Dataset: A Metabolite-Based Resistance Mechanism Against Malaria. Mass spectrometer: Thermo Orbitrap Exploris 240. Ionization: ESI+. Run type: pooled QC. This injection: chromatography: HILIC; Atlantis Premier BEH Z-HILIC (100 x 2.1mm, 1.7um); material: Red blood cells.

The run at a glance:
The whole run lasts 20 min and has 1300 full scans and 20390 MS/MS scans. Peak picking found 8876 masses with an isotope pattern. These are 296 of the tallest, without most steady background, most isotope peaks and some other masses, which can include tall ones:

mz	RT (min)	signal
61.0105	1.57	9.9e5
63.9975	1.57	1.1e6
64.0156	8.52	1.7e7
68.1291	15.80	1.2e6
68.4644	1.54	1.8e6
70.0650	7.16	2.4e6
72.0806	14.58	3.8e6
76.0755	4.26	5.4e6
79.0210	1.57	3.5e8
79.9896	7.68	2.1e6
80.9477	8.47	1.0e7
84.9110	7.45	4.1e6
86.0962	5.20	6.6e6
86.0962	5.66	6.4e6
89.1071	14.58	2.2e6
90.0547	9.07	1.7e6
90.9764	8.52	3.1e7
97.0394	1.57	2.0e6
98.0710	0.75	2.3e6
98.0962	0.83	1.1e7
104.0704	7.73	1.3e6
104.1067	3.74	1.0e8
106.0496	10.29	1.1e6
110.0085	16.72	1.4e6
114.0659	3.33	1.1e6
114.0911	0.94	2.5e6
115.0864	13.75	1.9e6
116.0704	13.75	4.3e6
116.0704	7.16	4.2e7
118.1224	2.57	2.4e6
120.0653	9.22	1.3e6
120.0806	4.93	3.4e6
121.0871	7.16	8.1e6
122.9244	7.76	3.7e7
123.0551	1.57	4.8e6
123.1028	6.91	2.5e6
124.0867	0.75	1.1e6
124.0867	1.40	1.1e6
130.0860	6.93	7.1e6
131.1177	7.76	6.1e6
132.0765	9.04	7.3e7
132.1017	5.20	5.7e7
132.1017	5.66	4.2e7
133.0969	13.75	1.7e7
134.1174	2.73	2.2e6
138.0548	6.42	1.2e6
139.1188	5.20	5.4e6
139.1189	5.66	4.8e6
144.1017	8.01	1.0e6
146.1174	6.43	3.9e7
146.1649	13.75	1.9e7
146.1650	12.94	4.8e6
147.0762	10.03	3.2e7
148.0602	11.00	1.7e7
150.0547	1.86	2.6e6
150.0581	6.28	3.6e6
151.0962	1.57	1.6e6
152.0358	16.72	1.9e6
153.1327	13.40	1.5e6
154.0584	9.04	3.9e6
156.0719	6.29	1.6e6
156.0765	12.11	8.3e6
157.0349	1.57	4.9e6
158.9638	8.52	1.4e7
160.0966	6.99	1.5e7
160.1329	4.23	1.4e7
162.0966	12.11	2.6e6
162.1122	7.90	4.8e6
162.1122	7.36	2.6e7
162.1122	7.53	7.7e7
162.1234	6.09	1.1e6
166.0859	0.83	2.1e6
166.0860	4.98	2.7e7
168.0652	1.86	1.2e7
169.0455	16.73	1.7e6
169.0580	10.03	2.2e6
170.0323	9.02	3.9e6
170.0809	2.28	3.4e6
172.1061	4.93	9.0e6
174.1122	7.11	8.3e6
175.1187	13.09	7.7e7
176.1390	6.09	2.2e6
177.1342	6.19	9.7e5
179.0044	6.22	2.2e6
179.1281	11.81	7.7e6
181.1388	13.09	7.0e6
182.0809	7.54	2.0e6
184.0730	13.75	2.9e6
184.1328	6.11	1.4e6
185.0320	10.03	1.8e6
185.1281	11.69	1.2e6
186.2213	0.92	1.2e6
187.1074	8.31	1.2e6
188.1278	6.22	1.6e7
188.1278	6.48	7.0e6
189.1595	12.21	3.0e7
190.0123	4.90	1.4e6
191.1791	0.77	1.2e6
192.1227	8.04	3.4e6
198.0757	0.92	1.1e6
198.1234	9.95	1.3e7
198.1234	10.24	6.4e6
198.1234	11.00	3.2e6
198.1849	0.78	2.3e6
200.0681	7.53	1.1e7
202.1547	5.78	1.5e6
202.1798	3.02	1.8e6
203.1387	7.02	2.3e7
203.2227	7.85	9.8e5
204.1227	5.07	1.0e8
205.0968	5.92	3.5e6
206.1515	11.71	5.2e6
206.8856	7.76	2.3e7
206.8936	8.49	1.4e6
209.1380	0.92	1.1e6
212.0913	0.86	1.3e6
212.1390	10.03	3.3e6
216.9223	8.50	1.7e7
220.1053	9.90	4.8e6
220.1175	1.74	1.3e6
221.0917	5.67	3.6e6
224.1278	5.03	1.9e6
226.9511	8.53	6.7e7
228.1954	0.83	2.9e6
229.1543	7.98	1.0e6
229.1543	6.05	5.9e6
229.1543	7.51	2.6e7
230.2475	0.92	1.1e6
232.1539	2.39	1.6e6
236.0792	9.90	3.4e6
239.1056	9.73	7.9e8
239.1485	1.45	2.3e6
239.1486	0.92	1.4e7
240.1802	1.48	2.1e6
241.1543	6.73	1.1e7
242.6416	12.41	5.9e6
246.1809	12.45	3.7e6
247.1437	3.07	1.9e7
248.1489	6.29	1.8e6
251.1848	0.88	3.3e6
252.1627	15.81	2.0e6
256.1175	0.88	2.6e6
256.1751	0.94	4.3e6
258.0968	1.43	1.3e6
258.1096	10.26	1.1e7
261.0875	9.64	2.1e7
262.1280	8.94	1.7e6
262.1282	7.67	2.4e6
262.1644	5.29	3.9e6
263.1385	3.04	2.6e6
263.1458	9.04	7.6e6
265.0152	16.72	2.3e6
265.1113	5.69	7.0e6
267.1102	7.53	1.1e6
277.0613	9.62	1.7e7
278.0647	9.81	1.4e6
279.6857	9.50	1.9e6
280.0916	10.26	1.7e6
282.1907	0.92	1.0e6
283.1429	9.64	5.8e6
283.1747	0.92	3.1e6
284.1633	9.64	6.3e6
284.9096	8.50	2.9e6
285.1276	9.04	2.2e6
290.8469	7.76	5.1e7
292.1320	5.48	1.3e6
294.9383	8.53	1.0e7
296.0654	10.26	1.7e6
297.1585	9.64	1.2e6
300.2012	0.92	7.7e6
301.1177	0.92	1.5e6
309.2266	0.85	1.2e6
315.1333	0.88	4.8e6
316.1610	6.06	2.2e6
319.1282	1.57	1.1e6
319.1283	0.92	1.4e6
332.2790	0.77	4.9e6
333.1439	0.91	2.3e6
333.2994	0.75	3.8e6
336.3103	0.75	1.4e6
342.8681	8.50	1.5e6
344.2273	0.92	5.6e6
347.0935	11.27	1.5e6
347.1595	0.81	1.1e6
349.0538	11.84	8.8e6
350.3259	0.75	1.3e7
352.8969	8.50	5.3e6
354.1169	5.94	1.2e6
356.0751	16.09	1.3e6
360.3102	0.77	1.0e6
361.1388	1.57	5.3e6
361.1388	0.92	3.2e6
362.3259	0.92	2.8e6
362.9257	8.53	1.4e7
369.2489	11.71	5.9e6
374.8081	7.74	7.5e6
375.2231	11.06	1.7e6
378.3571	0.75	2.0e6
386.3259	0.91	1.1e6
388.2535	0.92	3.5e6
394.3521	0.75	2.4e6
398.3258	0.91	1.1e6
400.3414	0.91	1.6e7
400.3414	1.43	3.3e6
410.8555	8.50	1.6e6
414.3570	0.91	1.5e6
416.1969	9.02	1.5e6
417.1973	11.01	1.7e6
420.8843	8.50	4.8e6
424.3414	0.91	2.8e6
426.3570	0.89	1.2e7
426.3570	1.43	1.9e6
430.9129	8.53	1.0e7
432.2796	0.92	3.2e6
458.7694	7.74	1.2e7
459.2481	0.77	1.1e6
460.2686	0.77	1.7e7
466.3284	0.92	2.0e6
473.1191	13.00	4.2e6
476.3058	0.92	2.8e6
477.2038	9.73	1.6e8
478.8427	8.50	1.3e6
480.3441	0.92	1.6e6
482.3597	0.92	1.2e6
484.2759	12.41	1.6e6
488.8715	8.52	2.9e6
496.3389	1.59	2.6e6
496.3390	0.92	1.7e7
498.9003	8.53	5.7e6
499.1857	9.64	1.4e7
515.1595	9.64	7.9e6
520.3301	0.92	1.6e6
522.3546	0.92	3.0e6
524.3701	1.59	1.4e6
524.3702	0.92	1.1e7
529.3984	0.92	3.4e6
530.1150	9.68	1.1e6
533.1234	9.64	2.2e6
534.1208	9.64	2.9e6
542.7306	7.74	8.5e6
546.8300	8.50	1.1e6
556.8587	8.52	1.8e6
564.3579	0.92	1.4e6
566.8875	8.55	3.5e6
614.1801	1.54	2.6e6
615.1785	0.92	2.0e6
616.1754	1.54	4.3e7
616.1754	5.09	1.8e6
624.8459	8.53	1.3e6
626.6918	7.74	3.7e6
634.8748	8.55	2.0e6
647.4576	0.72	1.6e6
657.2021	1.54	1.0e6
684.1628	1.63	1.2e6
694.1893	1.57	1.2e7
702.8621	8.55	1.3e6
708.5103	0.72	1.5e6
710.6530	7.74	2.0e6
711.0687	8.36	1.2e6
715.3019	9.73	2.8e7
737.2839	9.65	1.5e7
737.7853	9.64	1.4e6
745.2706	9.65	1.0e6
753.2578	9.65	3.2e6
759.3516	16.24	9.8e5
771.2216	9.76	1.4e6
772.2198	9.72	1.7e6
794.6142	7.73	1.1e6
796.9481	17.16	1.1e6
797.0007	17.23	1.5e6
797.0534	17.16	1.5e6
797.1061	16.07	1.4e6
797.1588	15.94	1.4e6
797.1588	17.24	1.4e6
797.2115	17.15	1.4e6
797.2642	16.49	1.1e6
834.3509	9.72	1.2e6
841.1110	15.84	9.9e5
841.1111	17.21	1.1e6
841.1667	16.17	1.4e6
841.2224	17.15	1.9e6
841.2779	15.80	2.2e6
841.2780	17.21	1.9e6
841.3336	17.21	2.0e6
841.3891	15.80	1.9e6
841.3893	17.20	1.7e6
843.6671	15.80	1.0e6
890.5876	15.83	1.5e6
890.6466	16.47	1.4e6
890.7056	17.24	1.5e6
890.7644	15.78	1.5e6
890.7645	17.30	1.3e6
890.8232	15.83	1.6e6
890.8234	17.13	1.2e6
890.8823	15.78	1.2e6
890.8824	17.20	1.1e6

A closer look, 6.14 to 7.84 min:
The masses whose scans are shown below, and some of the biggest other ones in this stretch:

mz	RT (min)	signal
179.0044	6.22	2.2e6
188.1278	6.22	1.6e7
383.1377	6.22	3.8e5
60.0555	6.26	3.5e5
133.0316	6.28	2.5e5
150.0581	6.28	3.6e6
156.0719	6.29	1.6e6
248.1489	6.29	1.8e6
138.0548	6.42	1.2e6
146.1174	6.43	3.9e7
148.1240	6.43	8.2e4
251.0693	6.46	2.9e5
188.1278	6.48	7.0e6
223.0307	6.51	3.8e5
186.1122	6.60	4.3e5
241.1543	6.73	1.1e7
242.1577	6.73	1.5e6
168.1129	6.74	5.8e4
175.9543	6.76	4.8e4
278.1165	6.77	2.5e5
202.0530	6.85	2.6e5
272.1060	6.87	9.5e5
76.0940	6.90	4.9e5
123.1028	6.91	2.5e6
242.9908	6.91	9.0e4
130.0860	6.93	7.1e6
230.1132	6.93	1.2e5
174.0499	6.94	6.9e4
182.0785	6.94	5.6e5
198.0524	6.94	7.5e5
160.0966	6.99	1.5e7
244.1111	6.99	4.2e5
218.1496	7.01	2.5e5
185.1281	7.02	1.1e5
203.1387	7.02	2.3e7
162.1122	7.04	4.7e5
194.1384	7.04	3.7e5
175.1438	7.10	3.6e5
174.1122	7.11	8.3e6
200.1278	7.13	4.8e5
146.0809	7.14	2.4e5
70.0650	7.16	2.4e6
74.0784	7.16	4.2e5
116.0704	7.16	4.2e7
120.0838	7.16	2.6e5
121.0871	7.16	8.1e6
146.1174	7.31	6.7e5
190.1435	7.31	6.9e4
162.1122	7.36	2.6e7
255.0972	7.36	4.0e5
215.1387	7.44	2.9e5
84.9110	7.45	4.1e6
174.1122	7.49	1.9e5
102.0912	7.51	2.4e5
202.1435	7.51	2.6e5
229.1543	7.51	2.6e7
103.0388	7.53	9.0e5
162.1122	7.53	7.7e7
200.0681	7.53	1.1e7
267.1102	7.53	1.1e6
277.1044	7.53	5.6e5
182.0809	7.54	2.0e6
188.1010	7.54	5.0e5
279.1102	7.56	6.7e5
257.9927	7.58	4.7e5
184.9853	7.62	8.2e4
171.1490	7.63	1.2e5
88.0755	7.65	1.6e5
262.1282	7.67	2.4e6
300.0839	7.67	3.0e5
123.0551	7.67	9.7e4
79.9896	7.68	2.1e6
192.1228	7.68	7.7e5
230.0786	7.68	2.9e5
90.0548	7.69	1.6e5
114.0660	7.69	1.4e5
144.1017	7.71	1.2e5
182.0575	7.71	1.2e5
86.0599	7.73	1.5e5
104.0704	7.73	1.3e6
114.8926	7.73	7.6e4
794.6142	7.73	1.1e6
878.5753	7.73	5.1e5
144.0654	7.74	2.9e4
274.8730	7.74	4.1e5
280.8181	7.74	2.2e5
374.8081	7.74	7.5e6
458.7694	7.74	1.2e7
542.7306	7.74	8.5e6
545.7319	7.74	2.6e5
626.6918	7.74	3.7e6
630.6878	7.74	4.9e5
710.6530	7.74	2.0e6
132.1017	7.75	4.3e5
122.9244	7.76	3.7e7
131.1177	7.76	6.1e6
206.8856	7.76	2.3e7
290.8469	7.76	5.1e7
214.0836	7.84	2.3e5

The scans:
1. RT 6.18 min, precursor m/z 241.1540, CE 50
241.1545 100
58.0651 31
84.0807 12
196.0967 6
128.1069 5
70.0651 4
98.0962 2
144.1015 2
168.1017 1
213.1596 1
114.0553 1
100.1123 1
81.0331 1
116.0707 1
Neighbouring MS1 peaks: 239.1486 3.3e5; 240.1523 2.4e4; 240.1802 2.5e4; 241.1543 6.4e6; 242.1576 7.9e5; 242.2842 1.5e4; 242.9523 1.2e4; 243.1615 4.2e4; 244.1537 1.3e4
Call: The ion is C12H21N2O3+. (p = 1.00).
Fragment ions:
- 58.0651 C3H8N+
- 70.0651 C4H8N+
- 84.0807 C5H10N+
- 98.0962 C6H12N+
- 128.1069 C7H14NO+
- 144.1015 C7H14NO2+ (C5H7NO lost)
- 196.0967 C10H14NO3+ (C2H7N lost)
- 241.1545 precursor

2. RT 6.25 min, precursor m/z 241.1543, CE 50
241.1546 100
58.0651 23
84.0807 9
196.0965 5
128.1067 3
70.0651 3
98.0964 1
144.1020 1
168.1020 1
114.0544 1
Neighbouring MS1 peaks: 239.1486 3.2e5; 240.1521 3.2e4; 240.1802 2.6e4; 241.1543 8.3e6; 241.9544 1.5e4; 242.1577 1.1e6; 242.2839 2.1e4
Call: The ion is C12H21N2O3+. (p = 1.00). Class: Carboxylic acids and derivatives.
Fragment ions:
- 58.0651 C3H8N+
- 70.0651 C4H8N+
- 84.0807 C5H10N+
- 98.0964 C6H12N+
- 128.1067 C7H14NO+
- 144.1020 C7H14NO2+ (C5H7NO lost)
- 196.0965 C10H14NO3+ (C2H7N lost)
- 241.1546 precursor

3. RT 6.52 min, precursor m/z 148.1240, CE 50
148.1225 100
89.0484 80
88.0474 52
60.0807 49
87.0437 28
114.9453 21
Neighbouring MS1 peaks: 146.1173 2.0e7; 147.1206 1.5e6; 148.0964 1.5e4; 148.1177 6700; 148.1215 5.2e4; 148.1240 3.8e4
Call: Ion formula probably C7H16NO2+. The selected precursor is its M+2 isotope peak. The spectrum may be mixed.

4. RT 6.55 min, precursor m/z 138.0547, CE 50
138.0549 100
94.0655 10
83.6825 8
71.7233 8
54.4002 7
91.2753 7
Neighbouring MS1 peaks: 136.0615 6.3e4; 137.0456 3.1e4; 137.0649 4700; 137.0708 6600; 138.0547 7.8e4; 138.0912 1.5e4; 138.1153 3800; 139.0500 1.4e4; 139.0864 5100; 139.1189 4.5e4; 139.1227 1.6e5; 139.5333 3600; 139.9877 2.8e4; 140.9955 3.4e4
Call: The ion is C7H8NO2+. A better scan would help confirm this.

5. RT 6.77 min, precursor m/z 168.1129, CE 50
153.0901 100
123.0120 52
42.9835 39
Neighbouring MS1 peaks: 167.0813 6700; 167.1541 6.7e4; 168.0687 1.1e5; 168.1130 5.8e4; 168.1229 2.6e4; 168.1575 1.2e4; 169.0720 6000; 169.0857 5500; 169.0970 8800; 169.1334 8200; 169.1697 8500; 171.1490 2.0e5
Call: Ion C8H14N3O+, likely [M+H]+ of C8H13N3O; structure open. A better scan would help confirm this. (p = 0.79) The spectrum may be mixed.
Fragment ions:
- 153.0901 C7H11N3O+•

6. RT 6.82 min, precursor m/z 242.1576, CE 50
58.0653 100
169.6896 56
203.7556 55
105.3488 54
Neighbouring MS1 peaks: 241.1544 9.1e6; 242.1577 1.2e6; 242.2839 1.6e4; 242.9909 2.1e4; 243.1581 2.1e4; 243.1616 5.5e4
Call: The ion is C12H21N2O3+. The selected precursor is its M+1 isotope peak.

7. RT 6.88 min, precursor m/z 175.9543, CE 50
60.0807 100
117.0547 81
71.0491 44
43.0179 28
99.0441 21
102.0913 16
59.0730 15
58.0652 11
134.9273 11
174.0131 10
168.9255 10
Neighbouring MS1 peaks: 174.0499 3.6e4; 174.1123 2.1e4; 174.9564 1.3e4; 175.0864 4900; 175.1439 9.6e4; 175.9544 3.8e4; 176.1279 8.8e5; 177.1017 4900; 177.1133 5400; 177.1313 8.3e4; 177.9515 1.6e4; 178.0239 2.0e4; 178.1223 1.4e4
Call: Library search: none. Formula: undetermined. The spectrum may be mixed.

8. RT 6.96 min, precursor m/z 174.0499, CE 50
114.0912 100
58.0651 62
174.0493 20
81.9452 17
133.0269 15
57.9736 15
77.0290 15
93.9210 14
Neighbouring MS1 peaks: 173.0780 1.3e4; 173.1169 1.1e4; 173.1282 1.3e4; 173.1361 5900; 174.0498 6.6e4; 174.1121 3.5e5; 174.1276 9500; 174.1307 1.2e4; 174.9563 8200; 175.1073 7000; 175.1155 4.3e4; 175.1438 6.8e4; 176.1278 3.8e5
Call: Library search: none. Formula: undetermined. The spectrum may be mixed.

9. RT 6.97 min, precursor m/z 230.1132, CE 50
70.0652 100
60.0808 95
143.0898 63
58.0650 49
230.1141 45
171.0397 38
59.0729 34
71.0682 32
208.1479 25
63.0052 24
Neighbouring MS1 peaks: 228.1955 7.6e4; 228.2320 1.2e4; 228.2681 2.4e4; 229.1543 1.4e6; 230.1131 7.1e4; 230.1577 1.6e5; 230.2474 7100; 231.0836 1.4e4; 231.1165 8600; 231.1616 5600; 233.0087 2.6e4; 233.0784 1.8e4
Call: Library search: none. Formula: undetermined. Precursor loses C3H9N to 171.0397. Fragments with one fitting formula: 171.0397 C6H7N2O4+, 70.0652 C4H8N+, 60.0808 C3H10N+, 58.0650 C3H8N+. Possible markers: 70.0652 (proline immonium). The spectrum may be mixed.

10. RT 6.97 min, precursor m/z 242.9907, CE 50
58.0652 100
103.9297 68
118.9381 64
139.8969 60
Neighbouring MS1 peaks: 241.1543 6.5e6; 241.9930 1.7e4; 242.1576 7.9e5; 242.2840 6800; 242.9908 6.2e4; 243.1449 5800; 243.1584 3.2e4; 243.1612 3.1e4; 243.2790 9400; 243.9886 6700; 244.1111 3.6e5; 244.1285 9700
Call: Reads as inorganic or metal-containing ion. (p = 0.65) The spectrum may be mixed.

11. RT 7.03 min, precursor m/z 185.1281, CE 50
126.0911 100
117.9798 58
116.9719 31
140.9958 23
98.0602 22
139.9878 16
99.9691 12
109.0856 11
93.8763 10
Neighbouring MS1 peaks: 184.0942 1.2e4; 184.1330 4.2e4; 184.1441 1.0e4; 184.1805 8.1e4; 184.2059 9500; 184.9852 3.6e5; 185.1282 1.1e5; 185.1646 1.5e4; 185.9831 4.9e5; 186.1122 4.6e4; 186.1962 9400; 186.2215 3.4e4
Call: Ion C9H17N2O2+, likely [M+H]+ of C9H16N2O2; structure open. Some main peaks are unassigned, so the spectrum may be mixed. The spectrum may be mixed.

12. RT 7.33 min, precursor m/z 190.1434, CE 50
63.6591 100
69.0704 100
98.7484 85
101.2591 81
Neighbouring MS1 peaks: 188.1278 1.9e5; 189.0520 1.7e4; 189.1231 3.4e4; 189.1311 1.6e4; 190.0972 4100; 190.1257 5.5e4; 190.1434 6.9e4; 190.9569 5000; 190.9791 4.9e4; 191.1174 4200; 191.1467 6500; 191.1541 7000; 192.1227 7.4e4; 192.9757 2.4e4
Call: The ion is C9H20NO3+. A better scan would help confirm this. Some main peaks are unassigned, so the spectrum may be mixed.

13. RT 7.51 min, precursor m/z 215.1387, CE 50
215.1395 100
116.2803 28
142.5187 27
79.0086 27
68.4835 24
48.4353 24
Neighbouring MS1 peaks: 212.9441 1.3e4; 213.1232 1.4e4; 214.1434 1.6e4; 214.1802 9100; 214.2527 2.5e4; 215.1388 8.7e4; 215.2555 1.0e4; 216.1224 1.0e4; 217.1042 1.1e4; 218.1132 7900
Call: Ion formula probably C10H19N2O3+. A better scan would help confirm this. Some main peaks are unassigned, so the spectrum may be mixed.

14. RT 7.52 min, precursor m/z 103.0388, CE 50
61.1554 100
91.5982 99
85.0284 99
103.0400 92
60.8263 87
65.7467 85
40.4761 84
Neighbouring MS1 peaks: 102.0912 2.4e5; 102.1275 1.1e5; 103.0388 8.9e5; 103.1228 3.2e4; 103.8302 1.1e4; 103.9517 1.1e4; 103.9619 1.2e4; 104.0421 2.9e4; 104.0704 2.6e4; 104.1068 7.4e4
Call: The ion is C4H7O3+. A better scan would help confirm this. Some main peaks are unassigned, so the spectrum may be mixed.

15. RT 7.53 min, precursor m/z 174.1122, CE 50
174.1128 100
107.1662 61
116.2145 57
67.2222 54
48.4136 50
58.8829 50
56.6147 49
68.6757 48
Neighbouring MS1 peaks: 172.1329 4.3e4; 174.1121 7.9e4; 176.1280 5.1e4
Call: The ion is C8H16NO3+. A better scan would help confirm this. Some main peaks are unassigned, so the spectrum may be mixed.

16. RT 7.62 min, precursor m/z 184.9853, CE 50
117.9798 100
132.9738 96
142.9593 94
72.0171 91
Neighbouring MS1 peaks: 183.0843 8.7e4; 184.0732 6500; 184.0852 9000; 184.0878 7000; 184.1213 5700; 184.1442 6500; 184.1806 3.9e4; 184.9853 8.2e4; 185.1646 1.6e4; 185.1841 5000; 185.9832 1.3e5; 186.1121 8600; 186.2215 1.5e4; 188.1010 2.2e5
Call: Reads as inorganic or metal-containing ion. (p = 0.65)

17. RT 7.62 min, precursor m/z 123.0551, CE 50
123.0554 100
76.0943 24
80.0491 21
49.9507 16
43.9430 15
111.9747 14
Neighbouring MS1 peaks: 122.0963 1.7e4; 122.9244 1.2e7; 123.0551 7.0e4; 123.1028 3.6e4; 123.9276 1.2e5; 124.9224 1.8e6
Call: Ion formula probably C6H7N2O+. The spectrum may be mixed.

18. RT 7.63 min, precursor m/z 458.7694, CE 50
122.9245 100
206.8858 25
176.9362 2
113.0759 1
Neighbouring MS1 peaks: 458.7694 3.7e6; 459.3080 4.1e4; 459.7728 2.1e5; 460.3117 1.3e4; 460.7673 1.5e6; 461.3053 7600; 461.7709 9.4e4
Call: Reads as inorganic or metal-containing ion. (p = 0.65)

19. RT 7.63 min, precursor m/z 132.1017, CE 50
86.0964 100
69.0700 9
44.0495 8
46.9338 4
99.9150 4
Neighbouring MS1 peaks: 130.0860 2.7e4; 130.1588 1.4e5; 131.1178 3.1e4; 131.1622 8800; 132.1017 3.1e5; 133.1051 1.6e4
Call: [M+H]+ of C6H13NO2; probably Leucine, CC(C)CC(N)C(=O)O or a near isomer. (p = 0.82).
Fragment ions:
- 44.0495 C2H6N+ (C4H8O2 lost)
- 69.0700 C5H9+ (CH5NO2 lost)
- 86.0964 C5H12N+ (CH2O2 lost)

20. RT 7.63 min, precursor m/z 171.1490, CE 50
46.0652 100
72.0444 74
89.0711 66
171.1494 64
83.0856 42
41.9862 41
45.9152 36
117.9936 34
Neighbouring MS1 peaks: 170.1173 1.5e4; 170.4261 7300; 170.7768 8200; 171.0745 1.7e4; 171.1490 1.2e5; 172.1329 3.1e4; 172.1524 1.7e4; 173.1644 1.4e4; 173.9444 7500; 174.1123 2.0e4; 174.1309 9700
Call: [M+H]+ of C9H18N2O, probably 3-Cyclohexyl-1,1-dimethylurea, CN(C)C(=O)NC1CCCCC1. (p = 0.88).
Fragment ions:
- 46.0652 C2H8N+
- 72.0444 C3H6NO+ (C6H13N lost)
- 83.0856 C6H11+ (piece *C1CCCCC1)
- 89.0711 C3H9N2O+ (C6H10 lost)
- 171.1494 precursor
Ranked candidates for C9H18N2O [M+H]+:
- 3-Cyclohexyl-1,1-dimethylurea, CN(C)C(=O)NC1CCCCC1 (0.88)
- something else (0.12)

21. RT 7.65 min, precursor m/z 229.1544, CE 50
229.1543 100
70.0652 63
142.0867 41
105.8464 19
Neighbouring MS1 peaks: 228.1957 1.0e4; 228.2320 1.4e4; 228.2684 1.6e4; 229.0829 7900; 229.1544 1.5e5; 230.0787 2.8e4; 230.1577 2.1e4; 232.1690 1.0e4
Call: Ion C11H21N2O3+, likely [M+H]+ of C11H20N2O3; structure open. (p = 0.79). Class: Carboxylic acids and derivatives.
Fragment ions:
- 70.0652 C4H8N+
- 142.0867 C7H12NO2+ (C4H9NO lost)
- 229.1543 precursor

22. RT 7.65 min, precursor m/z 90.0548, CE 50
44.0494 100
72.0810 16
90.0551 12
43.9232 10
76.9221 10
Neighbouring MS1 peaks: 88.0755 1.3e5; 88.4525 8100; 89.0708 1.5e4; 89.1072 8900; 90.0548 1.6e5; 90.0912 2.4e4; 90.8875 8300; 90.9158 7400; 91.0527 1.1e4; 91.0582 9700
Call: Ion C3H8NO2+, likely [M+H]+ of C3H7NO2; structure open. A better scan would help confirm this. (p = 0.73).
Fragment ions:
- 44.0494 C2H6N+ (CH2O2 lost)
- 90.0551 precursor
Ranked candidates for C3H7NO2 [M+H]+:
- Alanine, CC(N)C(=O)O (0.13)
- something else (0.87)

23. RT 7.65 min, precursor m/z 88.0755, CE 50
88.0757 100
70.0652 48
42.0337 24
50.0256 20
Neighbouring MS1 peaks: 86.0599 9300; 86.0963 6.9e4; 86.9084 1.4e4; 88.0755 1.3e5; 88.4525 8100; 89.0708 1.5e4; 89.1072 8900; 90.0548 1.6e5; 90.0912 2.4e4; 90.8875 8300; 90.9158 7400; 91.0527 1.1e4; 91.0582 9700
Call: Ion C4H10NO+, likely [M+H]+ of C4H9NO; structure open. (p = 0.87).
Fragment ions:
- 42.0337 C2H4N+ (C2H6O lost)
- 70.0652 C4H8N+ (H2O lost)
- 88.0757 precursor
Ranked candidates for C4H9NO [M+H]+:
- 2-(1-Aziridinyl)ethanol, OCCN1CC1 (0.32)
- 3-aminobut-3-en-2-ol, C=C(N)C(C)O (0.05)
- (1-methylaziridin-2-yl)methanol, CN1CC1CO (0.03)
- something else (0.60)

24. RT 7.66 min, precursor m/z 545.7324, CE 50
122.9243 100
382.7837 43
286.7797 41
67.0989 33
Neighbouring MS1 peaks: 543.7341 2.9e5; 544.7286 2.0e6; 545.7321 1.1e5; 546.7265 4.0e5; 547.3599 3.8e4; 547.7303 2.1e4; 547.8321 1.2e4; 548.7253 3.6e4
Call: Reads as inorganic or metal-containing ion. (p = 0.65)

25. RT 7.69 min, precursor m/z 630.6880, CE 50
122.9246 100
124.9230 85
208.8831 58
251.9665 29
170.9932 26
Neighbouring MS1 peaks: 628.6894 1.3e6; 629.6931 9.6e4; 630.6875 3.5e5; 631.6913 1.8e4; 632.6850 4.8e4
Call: Reads as inorganic or metal-containing ion. (p = 0.65)

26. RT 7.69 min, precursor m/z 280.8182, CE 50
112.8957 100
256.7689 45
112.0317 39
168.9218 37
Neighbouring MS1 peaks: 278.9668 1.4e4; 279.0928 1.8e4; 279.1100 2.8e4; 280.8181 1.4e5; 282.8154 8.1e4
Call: Reads as inorganic or metal-containing ion. (p = 0.65)

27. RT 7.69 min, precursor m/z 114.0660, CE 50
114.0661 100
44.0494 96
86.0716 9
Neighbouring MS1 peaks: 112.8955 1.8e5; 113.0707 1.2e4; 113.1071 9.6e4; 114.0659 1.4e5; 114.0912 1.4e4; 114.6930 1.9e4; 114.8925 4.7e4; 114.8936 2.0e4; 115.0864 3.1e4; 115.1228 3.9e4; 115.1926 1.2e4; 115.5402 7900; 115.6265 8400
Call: [M+H]+ of C4H7N3O, probably Creatinine, CN1CC(=O)NC1=N. (p = 0.85).
Fragment ions:
- 44.0494 C2H6N+ (C2H2N2O lost)
- 86.0716 C3H8N3+ (CO lost)
- 114.0661 precursor
Ranked candidates for C4H7N3O [M+H]+:
- Creatinine, CN1CC(=O)NC1=N (0.85)
- something else (0.15)

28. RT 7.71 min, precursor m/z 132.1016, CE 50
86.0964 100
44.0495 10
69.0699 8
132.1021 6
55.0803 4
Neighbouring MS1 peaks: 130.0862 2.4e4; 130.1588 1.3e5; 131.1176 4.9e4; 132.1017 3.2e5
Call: [M+H]+ of C6H13NO2; probably Leucine, CC(C)CC(N)C(=O)O or a near isomer. (p = 0.82).
Fragment ions:
- 44.0495 C2H6N+ (C4H8O2 lost)
- 69.0699 C5H9+ (CH5NO2 lost)
- 86.0964 C5H12N+ (CH2O2 lost)
- 132.1021 precursor

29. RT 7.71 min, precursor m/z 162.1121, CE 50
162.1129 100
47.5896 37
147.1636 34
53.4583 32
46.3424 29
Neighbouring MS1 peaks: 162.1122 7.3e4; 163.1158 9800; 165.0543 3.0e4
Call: The ion is C7H16NO3+. A better scan would help confirm this. Some main peaks are unassigned, so the spectrum may be mixed.

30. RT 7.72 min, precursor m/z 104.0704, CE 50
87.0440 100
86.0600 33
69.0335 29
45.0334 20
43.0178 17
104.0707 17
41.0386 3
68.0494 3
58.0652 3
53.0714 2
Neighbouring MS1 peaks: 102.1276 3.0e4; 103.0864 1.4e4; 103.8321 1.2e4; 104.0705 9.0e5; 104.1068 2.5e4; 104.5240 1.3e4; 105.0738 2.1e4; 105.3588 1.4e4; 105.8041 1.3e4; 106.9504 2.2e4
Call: gamma-Aminobutyric acid, C4H9NO2, [M+H]+, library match (level 2). SMILES NCCCC(=O)O.
Fragment ions:
- 41.0386 C3H5+ (CH5NO2 lost)
- 43.0178 C2H3O+ (C2H7NO lost)
- 45.0334 C2H5O+ (C2H5NO lost)
- 58.0652 C3H8N+ (CH2O2 lost)
- 68.0494 C4H6N+ (2 H2O lost)
- 69.0335 C4H5O+ (H2O + NH3 lost)
- 86.0600 C4H8NO+ (H2O lost)
- 87.0440 C4H7O2+ (NH3 lost)
- 104.0707 precursor

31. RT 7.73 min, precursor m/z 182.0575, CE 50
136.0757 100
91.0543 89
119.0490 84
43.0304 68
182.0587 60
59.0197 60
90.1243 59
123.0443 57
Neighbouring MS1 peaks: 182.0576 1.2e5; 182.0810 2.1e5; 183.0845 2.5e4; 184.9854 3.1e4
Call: The ion is C7H13KNO2+. This ion alone may not settle the call. Some main peaks are unassigned, so the spectrum may be mixed. The spectrum may be mixed.

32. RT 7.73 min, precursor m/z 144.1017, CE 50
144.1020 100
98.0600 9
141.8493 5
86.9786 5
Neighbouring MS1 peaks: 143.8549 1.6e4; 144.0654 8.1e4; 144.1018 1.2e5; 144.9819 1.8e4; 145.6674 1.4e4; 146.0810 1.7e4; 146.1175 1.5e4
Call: The ion is C7H14NO2+.

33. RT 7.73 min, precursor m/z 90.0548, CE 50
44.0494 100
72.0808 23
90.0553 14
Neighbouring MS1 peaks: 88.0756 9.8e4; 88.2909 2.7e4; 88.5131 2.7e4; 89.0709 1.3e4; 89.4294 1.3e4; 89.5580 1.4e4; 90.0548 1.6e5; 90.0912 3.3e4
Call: [M+H]+ of C3H7NO2; best candidate, uncertain: Alanine, CC(N)C(=O)O. (p = 0.51).
Fragment ions:
- 44.0494 C2H6N+ (CH2O2 lost)
- 90.0553 precursor
Ranked candidates for C3H7NO2 [M+H]+:
- Alanine, CC(N)C(=O)O (0.51)
- Sarcosine, CNCC(=O)O (0.13)
- something else (0.36)

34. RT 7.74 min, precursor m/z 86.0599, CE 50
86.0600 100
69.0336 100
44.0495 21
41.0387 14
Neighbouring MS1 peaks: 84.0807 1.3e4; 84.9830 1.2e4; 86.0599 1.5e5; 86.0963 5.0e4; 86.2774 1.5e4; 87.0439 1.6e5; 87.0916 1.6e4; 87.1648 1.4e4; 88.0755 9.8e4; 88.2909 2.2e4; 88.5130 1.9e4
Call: Elutes with scan 30, and the two masses fit one molecule, C4H9NO2, as [M+H]+ there and [M+H-H2O]+ here. That would make the ion C4H8NO+.
Fragment ions:
- 41.0387 C3H5+ (CH3NO lost)
- 44.0495 C2H6N+ (C2H2O lost)
- 69.0336 C4H5O+ (NH3 lost)
- 86.0600 precursor
Ranked candidates for C4H7NO [M+H]+:
- 2-Pyrrolidinone, OC1=NCCC1 (0.31)
- cyclopropanecarboxamide, NC(=O)C1CC1 (0.09)
- crotonoamide, CC=CC(N)=O (0.05)
- something else (0.55)

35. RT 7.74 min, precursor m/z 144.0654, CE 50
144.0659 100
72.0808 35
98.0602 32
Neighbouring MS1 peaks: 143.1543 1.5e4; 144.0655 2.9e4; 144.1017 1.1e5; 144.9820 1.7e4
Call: Ion C6H10NO3+, likely [M+H]+ of C6H9NO3; structure open. A better scan would help confirm this. (p = 0.78) The spectrum may be mixed.
Fragment ions:
- 72.0808 C4H10N+ (C2O3 lost)
- 98.0602 C5H8NO+ (CH2O2 lost)
- 144.0659 precursor
Ranked candidates for C6H9NO3 [M+H]+:
- Trimethadione, CN1C(=O)OC(C)(C)C1=O (0.29)
- 5,6-dimethylmorpholine-2,3-dione, CC1NC(=O)C(=O)OC1C (0.03)
- 3-amino-4-methyl-2-oxopent-3-enoic acid, CC(C)=C(N)C(=O)C(=O)O (0.03)
- something else (0.65)

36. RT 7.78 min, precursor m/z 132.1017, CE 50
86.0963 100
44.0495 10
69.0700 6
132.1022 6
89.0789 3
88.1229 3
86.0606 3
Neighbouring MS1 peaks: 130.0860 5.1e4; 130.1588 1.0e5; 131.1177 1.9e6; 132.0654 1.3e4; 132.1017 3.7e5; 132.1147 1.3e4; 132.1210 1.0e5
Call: [M+H]+ of C6H13NO2; probably Leucine, CC(C)CC(N)C(=O)O or a near isomer. (p = 0.82).
Fragment ions:
- 44.0495 C2H6N+ (C4H8O2 lost)
- 69.0700 C5H9+ (CH5NO2 lost)
- 86.0963 C5H12N+ (CH2O2 lost)
- 132.1022 precursor

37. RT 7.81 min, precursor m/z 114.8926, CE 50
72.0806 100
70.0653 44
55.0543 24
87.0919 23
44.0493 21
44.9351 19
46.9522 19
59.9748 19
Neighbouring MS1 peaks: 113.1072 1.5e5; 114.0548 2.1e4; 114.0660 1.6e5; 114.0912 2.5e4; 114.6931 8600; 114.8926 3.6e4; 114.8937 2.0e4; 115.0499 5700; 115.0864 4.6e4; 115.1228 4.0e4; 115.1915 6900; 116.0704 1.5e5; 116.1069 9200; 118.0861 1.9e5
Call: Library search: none. Formula: undetermined. The spectrum may be mixed.

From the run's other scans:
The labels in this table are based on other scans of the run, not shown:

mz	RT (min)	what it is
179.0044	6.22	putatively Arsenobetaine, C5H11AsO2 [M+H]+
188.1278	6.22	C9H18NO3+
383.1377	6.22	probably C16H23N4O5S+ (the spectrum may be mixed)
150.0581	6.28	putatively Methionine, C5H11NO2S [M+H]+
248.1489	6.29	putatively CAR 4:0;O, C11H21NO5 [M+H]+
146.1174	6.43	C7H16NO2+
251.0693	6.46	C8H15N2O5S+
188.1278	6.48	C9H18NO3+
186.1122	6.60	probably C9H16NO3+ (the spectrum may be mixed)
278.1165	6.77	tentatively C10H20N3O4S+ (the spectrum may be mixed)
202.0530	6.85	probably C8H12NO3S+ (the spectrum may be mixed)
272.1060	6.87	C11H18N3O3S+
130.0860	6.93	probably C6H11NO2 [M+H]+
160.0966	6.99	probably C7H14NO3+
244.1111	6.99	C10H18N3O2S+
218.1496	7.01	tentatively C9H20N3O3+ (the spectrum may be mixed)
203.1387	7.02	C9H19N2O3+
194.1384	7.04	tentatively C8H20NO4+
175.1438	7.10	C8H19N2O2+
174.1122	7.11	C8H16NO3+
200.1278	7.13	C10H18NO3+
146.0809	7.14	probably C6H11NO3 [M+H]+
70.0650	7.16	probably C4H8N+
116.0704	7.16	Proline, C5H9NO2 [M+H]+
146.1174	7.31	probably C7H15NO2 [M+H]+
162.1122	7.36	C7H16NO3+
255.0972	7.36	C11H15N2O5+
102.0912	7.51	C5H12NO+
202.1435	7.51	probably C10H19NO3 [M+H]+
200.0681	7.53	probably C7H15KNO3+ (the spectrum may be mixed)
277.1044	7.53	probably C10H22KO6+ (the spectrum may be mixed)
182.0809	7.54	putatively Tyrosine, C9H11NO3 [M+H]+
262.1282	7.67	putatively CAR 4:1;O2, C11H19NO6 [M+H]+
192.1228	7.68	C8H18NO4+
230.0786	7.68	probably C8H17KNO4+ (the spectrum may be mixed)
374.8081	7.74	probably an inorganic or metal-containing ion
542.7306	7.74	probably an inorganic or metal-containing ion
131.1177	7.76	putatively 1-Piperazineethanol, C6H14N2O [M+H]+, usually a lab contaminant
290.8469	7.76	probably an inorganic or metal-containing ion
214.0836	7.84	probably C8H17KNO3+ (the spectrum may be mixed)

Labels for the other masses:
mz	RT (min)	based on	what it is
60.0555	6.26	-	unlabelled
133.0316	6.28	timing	probably [M+H-NH3]+ of the molecule that gives 150.0581 (putatively Methionine)
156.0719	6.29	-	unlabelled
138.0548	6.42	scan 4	probably C7H8NO2+
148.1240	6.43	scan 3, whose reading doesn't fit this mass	unlabelled
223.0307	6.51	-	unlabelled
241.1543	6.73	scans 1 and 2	C12H21N2O3+
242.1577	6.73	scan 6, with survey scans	probably an isotope peak of 241.1543
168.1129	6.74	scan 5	probably C8H13N3O [M+H]+ (the spectrum may be mixed)
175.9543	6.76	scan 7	unlabelled
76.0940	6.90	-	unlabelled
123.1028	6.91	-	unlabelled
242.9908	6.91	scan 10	probably an inorganic or metal-containing ion
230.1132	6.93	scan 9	unlabelled
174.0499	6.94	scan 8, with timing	probably [M+2Na-H]+ of the molecule that gives 130.0860 (C6H11NO2)
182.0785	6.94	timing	probably [M+Na]+ of the molecule that gives 160.0966 (C7H13NO3)
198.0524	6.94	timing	probably [M+K]+ of the molecule that gives 160.0966 (C7H13NO3)
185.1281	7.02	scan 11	probably C9H16N2O2 [M+H]+ (the spectrum may be mixed)
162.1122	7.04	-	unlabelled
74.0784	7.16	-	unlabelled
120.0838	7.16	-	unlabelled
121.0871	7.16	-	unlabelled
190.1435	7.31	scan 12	probably C9H20NO3+ (the spectrum may be mixed)
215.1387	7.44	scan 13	tentatively C10H19N2O3+ (the spectrum may be mixed)
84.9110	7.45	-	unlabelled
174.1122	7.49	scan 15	probably C8H16NO3+ (the spectrum may be mixed)
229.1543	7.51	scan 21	probably C11H20N2O3 [M+H]+
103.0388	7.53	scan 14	probably C4H7O3+ (the spectrum may be mixed)
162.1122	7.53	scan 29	probably C7H16NO3+ (the spectrum may be mixed)
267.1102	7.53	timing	probably [M+K]+ of the molecule that gives 229.1543 (C11H20N2O3)
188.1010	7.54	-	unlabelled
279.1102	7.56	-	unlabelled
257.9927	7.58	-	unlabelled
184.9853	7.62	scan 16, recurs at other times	probably an inorganic or metal-containing ion (perhaps background, or a peak's tail)
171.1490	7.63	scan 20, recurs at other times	likely 3-Cyclohexyl-1,1-dimethylurea, C9H18N2O [M+H]+ (perhaps background, or a peak's tail)
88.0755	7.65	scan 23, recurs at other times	probably C4H9NO [M+H]+ (perhaps background, or a peak's tail)
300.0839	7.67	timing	probably [M+K]+ of the molecule that gives 262.1282 (putatively CAR 4:1;O2)
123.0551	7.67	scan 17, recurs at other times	tentatively C6H7N2O+ (the spectrum may be mixed) (perhaps background, or a peak's tail)
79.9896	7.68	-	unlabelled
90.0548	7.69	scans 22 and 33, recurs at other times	tentatively Alanine, C3H7NO2 [M+H]+ (perhaps background, or a peak's tail)
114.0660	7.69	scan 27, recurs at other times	likely Creatinine, C4H7N3O [M+H]+ (perhaps background, or a peak's tail)
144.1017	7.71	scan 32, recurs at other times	probably C7H14NO2+ (perhaps background, or a peak's tail)
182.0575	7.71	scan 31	probably C7H13KNO2+ (the spectrum may be mixed)
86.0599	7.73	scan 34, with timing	probably [M+H-H2O]+ of the molecule that gives 104.0704 (putatively gamma-Aminobutyric acid)
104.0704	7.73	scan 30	putatively gamma-Aminobutyric acid, C4H9NO2 [M+H]+
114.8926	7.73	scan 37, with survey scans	probably an isotope peak of 112.8955
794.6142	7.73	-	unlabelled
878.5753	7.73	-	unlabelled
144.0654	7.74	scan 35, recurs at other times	probably C6H9NO3 [M+H]+ (the spectrum may be mixed) (perhaps background, or a peak's tail)
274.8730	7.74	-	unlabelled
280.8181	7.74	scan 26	probably an inorganic or metal-containing ion
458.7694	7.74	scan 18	probably an inorganic or metal-containing ion
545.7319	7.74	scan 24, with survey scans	probably an isotope peak of 542.7306
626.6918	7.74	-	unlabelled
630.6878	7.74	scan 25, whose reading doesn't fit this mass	unlabelled
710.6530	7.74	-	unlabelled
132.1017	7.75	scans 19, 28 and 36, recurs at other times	likely Leucine or an isomer, C6H13NO2 [M+H]+ (perhaps background, or a peak's tail)
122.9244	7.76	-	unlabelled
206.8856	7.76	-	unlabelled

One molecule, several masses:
- At 6.28 min, 2 masses probably come from one molecule, putatively Methionine (C5H11NO2S): 150.0581 [M+H]+ and 133.0316 [M+H-NH3]+.
- At 6.93 min, 2 masses probably come from one molecule, C6H11NO2: 130.0860 [M+H]+ and 174.0499 [M+2Na-H]+.
- At 6.99 min, 3 masses probably come from one molecule, C7H13NO3: 160.0966 [M+H]+, 182.0785 [M+Na]+ and 198.0524 [M+K]+.
- At 7.51 min, 2 masses probably come from one molecule, C11H20N2O3: 229.1543 [M+H]+ and 267.1102 [M+K]+.
- At 7.67 min, 2 masses probably come from one molecule, putatively CAR 4:1;O2 (C11H19NO6): 262.1282 [M+H]+ and 300.0839 [M+K]+.
- At 7.73 min, 2 masses probably come from one molecule, putatively gamma-Aminobutyric acid (C4H9NO2): 104.0704 [M+H]+ and 86.0599 [M+H-H2O]+.